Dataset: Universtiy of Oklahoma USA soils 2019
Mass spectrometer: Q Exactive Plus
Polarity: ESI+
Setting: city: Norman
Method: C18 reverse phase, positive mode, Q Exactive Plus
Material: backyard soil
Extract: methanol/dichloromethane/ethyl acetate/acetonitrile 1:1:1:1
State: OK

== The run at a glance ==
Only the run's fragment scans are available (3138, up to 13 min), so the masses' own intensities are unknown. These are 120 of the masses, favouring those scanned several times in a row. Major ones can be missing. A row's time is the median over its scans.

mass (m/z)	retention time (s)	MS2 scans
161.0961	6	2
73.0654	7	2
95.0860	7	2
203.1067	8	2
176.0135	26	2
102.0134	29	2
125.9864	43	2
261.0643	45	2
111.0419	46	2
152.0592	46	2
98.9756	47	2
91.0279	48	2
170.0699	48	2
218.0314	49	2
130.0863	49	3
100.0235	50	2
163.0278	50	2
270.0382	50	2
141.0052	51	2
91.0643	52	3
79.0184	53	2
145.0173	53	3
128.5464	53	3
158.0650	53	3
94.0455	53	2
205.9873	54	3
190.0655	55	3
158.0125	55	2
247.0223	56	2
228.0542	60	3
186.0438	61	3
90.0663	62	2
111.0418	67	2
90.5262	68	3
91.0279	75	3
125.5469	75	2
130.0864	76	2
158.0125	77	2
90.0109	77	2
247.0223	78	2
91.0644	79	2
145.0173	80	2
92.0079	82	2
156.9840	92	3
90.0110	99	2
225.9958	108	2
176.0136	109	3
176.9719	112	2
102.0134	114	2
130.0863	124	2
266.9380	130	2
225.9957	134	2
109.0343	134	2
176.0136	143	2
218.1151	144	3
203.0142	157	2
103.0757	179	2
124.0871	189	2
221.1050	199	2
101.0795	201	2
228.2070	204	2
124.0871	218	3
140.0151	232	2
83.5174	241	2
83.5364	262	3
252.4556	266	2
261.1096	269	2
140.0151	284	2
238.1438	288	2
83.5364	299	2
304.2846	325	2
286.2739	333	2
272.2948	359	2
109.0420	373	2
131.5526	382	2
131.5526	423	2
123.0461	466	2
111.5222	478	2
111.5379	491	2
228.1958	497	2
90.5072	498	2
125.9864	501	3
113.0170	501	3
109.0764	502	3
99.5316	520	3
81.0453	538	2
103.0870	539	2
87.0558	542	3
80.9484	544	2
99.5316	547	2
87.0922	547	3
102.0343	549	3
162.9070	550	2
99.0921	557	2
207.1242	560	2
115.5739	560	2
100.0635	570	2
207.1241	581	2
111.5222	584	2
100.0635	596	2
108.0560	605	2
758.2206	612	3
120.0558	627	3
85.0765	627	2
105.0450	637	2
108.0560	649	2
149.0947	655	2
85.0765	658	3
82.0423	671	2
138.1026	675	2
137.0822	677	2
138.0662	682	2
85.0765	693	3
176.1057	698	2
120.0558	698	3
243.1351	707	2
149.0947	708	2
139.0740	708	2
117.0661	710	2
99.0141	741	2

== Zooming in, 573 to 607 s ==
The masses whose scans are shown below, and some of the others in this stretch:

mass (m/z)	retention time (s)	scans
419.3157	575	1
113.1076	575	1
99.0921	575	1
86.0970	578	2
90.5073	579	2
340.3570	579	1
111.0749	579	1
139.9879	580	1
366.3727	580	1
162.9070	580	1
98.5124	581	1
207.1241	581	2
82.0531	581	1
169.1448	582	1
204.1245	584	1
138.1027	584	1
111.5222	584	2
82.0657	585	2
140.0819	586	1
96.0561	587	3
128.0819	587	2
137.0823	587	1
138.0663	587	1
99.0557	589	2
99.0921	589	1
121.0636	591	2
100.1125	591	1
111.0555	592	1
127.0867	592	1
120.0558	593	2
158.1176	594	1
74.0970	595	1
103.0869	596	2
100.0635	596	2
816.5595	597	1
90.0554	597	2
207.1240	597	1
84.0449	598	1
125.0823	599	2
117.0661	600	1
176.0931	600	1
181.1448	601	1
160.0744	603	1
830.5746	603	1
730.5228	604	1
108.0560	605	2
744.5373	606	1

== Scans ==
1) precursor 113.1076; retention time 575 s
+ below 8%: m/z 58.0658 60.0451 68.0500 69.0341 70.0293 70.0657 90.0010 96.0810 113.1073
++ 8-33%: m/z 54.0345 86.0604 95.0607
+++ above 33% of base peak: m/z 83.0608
C6H13N2+; most likely C6H12N2 as [M+H]+. No structure assigned.
Annotated peaks: 113.1073: C6H13N2+ precursor; 96.0810: C6H10N+ (loss of NH3); 83.0608: C4H7N2+ (loss of C2H6); 70.0657: C4H8N+ (loss of C2H5N); 54.0345: C3H4N+ (loss of C3H9N)

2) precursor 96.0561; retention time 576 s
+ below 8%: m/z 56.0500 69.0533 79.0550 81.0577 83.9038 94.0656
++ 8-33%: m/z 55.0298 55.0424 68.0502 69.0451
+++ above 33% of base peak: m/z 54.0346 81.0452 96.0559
Ion formula probably C4H6N3+.
Annotated peaks: 96.0559: C4H6N3+ precursor; 69.0451: C3H5N2+ (loss of HCN); 56.0500: C3H6N+ (loss of CN2); 55.0298: C2H3N2+ (loss of C2H3N); 54.0346: C3H4N+ (loss of CH2N2)
Possible structures for C4H5N3 [M+H]+ (probability): 2-aminopyrimidine, Nc1ncccn1, p=0.14; not listed, p=0.86

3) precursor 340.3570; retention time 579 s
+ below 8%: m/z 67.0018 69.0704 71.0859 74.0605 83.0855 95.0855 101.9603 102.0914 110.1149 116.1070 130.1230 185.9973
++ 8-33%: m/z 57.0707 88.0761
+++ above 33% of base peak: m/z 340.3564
Tentatively Docosanamide, CCCCCCCCCCCCCCCCCCCCCC(N)=O or a related isomer (C22H45NO, [M+H]+). Class: Fatty Acyls.
Annotated peaks: 340.3564: C22H46NO+ precursor; 130.1230: C7H16NO+; 116.1070: C6H14NO+; 102.0914: C5H12NO+; 95.0855: C7H11+; 88.0761: C4H10NO+; 83.0855: C6H11+; 74.0605: C3H8NO+; 71.0859: C5H11+; 69.0704: C5H9+; 57.0707: C4H9+

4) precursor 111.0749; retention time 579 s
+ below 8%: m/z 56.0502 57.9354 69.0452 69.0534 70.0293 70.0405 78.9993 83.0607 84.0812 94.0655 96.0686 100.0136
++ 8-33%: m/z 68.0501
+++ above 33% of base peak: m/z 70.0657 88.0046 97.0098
No confident match or formula.

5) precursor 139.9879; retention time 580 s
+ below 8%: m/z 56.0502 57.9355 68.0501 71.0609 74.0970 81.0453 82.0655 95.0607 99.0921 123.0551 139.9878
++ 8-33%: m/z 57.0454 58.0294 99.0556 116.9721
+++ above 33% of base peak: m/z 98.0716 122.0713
Unknown.

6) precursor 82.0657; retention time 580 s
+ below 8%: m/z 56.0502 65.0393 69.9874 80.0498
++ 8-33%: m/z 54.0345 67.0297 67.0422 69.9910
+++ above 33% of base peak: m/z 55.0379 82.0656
C5H8N+; most likely C5H7N as [M+H]+. No structure assigned.

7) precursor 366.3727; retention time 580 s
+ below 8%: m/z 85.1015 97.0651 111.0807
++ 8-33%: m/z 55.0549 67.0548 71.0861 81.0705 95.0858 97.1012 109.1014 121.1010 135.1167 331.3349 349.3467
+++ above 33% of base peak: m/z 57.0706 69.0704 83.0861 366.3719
C24H48NO+; most likely C24H47NO as [M+H]+. No structure assigned. Class: Fatty Acyls.
Annotated peaks: 366.3719: C24H48NO+ precursor; 349.3467: C24H45O+ (loss of NH3); 331.3349: C24H43+ (loss of H2O + NH3); 135.1167: C10H15+; 121.1010: C9H13+; 111.0807: C7H11O+; 109.1014: C8H13+; 97.1012: C7H13+; 97.0651: C6H9O+; 95.0858: C7H11+; 85.1015: C6H13+; 83.0861: C6H11+; 81.0705: C6H9+; 71.0861: C5H11+; 69.0704: C5H9+; 67.0548: C5H7+; 57.0706: C4H9+; 55.0549: C4H7+

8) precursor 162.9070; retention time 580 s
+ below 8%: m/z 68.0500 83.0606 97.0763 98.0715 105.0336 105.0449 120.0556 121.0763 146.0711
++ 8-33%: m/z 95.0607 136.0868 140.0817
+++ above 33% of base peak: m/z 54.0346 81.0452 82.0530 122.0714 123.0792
Not annotated.

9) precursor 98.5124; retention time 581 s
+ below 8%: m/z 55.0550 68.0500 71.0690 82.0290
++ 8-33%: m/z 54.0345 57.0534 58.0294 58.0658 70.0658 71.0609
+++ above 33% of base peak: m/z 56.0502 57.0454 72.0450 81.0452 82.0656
Not annotated.

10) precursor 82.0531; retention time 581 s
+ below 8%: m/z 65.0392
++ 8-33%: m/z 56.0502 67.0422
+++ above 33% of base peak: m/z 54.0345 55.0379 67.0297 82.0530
Low-mass fragments fit 67.0297 C3H3N2+, 54.0345 C3H4N+.

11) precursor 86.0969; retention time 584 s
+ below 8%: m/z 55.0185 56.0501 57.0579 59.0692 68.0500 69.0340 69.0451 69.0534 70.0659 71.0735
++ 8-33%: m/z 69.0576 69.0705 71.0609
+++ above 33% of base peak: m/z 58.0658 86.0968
C5H12N+; most likely C5H11N as [M+H]+. No structure assigned.
Annotated peaks: 86.0968: C5H12N+ precursor; 70.0659: C4H8N+ (loss of CH4); 69.0705: C5H9+ (loss of NH3); 58.0658: C3H8N+ (loss of C2H4)
Possible structures for C5H11N [M+H]+ (probability): pentan-3-imine, CCC(=N)CC, p=0.06; pentan-2-imine, CCCC(C)=N, p=0.04; not listed, p=0.90

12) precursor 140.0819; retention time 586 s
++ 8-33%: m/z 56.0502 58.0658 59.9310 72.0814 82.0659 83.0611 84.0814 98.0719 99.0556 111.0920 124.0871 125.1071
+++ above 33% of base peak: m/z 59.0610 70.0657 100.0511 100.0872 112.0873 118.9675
Ion formula probably C6H10N3O+.
Annotated peaks: 112.0873: C5H10N3+ (loss of CO); 100.0511: C3H6N3O+ (loss of C3H4); 99.0556: C4H7N2O+ (loss of C2H3N); 98.0719: C4H8N3+ (loss of C2H2O); 84.0814: C5H10N+ (loss of CN2O); 83.0611: C4H7N2+ (loss of C2H3NO); 82.0659: C5H8N+ (loss of CH2N2O); 72.0814: C4H10N+ (loss of C2N2O); 70.0657: C4H8N+ (loss of C2H2N2O); 59.0610: C2H7N2+ (loss of C4H3NO); 58.0658: C3H8N+ (loss of C3H2N2O); 56.0502: C3H6N+ (loss of C3H4N2O)

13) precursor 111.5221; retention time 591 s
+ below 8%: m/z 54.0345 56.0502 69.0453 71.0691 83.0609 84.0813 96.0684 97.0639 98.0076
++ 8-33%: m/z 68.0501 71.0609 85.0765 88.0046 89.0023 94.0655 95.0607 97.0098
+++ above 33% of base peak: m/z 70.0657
Not annotated.

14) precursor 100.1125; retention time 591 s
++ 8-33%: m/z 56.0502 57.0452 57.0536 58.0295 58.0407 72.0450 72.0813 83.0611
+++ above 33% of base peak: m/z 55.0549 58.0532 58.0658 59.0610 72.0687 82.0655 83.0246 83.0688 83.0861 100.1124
Ion formula C6H14N+; adduct and structure open. A better scan would help confirm this.

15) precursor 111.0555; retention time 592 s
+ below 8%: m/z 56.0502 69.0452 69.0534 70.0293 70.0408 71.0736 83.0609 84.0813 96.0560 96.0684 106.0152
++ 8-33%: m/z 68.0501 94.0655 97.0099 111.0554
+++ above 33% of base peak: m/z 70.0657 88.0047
Ion formula probably C5H7N2O+. Another ion of the same compound would help confirm this.

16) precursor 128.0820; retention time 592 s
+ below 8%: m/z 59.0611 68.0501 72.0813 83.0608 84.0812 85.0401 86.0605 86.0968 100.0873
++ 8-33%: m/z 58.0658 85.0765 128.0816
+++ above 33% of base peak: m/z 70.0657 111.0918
Ion formula probably C5H10N3O+. Much of the strong signal is not assigned to this ion.

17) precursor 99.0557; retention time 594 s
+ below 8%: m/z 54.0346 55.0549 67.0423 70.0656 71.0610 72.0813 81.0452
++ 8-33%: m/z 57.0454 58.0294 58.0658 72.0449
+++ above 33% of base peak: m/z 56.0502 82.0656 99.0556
C4H7N2O+; most likely C4H6N2O as [M+H]+. No structure assigned.
Annotated peaks: 99.0556: C4H7N2O+ precursor; 81.0452: C4H5N2+ (loss of H2O); 72.0449: C3H6NO+ (loss of HCN); 71.0610: C3H7N2+ (loss of CO); 58.0294: C2H4NO+ (loss of C2H3N); 57.0454: C2H5N2+ (loss of C2H2O); 56.0502: C3H6N+ (loss of HNCO)

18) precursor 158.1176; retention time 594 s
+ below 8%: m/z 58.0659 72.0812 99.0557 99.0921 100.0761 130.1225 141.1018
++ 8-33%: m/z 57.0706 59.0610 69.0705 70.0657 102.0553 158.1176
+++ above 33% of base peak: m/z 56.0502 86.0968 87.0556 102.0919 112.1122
C8H16NO2+; most likely C8H15NO2 as [M+H]+. No structure assigned.
Annotated peaks: 158.1176: C8H16NO2+ precursor; 130.1225: C7H16NO+ (loss of CO); 112.1122: C7H14N+ (loss of CH2O2); 102.0919: C5H12NO+ (loss of C3H4O); 102.0553: C4H8NO2+ (loss of C4H8); 100.0761: C5H10NO+ (loss of C3H6O); 86.0968: C5H12N+ (loss of C3H4O2); 72.0812: C4H10N+ (loss of C4H6O2); 70.0657: C4H8N+ (loss of C4H8O2); 69.0705: C5H9+ (loss of C3H7NO2); 58.0659: C3H8N+ (loss of C5H8O2); 57.0706: C4H9+ (loss of C4H7NO2); 56.0502: C3H6N+ (loss of C5H10O2)
Possible structures for C8H15NO2 [M+H]+ (probability): 2-(ethenylamino)-4-methylpentanoic acid, C=CNC(CC(C)C)C(=O)O, p=0.12; 2-methyl-4-(2-methylpropyl)-1,3-oxazolidin-5-one, CC(C)CC1NC(C)OC1=O, p=0.04; not listed, p=0.84

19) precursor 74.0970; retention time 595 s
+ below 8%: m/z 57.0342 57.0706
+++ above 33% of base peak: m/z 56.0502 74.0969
Ion formula probably C4H12N+.

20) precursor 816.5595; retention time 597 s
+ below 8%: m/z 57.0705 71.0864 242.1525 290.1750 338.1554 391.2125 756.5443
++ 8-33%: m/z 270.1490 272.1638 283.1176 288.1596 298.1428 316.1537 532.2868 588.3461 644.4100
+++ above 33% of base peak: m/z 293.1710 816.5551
Low-mass fragments fit 71.0864 C5H11+, 57.0705 C4H9+.

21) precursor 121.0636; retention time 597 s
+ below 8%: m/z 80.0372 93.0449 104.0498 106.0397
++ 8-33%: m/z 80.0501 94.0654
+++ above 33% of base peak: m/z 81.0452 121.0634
Low-mass fragments fit 81.0452 C4H5N2+, 80.0501 C5H6N+.

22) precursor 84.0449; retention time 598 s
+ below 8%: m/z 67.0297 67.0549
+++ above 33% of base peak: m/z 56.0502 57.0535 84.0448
Ion formula probably C4H6NO+. The call may need more than this one scan.

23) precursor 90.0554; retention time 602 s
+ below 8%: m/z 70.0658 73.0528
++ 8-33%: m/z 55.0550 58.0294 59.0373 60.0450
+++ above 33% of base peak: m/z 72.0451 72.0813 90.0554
Ion formula probably C3H8NO2+.

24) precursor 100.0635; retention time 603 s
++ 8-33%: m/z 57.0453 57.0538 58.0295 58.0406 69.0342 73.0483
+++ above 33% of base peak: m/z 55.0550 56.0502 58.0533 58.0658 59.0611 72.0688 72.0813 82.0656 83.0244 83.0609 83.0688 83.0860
Losses from the precursor: CO to 72.0688, C2H2O to 58.0533. Low-mass fragments fit 83.0609 C4H7N2+, 69.0342 C4H5O+, 59.0611 C2H7N2+, 58.0658 C3H8N+, 58.0295 C2H4NO+, 57.0453 C2H5N2+, 56.0502 C3H6N+, 55.0550 C4H7+.

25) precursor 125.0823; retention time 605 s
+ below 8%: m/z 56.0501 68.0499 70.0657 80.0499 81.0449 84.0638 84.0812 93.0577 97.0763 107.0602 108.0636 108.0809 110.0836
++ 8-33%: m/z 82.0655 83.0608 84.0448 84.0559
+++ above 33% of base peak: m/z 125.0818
Low-mass fragments fit 108.0809 C7H10N+, 97.0763 C5H9N2+, 84.0812 C5H10N+, 84.0448 C4H6NO+, 83.0608 C4H7N2+, 82.0655 C5H8N+, 80.0499 C5H6N+, 70.0657 C4H8N+, 68.0499 C4H6N+, 56.0501 C3H6N+.

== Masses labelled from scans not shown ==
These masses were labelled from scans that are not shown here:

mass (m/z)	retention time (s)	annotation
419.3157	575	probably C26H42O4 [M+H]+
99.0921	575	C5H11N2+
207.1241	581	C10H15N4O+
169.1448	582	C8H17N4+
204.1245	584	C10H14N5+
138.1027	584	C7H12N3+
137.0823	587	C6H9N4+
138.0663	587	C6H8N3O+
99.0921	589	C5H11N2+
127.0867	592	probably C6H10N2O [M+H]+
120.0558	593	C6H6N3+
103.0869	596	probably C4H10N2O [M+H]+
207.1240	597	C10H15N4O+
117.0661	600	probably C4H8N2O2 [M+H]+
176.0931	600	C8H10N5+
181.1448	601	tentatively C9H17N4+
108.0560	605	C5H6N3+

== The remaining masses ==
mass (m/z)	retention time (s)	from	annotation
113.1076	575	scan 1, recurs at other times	probably C6H12N2 [M+H]+ (perhaps background, or a peak's tail)
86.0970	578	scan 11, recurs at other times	probably C5H11N [M+H]+ (perhaps background, or a peak's tail)
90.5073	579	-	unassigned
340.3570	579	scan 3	tentatively Docosanamide or an isomer, C22H45NO [M+H]+, usually a lab contaminant
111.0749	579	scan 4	unassigned
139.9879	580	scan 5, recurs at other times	unassigned (perhaps background, or a peak's tail)
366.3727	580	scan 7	probably C24H47NO [M+H]+
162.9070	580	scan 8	unassigned
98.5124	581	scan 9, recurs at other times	unassigned (perhaps background, or a peak's tail)
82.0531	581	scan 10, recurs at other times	unassigned (perhaps background, or a peak's tail)
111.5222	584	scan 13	unassigned
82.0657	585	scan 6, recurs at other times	probably C5H7N [M+H]+ (perhaps background, or a peak's tail)
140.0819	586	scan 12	tentatively C6H10N3O+
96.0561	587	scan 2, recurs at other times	tentatively C4H6N3+ (perhaps background, or a peak's tail)
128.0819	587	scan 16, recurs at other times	tentatively C5H10N3O+ (the spectrum may be mixed) (perhaps background, or a peak's tail)
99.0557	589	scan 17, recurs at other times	probably C4H6N2O [M+H]+ (perhaps background, or a peak's tail)
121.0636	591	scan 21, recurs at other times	unassigned (perhaps background, or a peak's tail)
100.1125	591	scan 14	probably C6H14N+
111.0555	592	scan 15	tentatively C5H7N2O+
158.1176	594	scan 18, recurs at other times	probably C8H15NO2 [M+H]+ (perhaps background, or a peak's tail)
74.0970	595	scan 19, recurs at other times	tentatively C4H12N+ (perhaps background, or a peak's tail)
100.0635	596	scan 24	unassigned
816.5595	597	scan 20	unassigned
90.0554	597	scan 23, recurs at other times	tentatively C3H8NO2+ (perhaps background, or a peak's tail)
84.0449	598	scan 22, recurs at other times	tentatively C4H6NO+ (perhaps background, or a peak's tail)
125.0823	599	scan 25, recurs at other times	unassigned (perhaps background, or a peak's tail)
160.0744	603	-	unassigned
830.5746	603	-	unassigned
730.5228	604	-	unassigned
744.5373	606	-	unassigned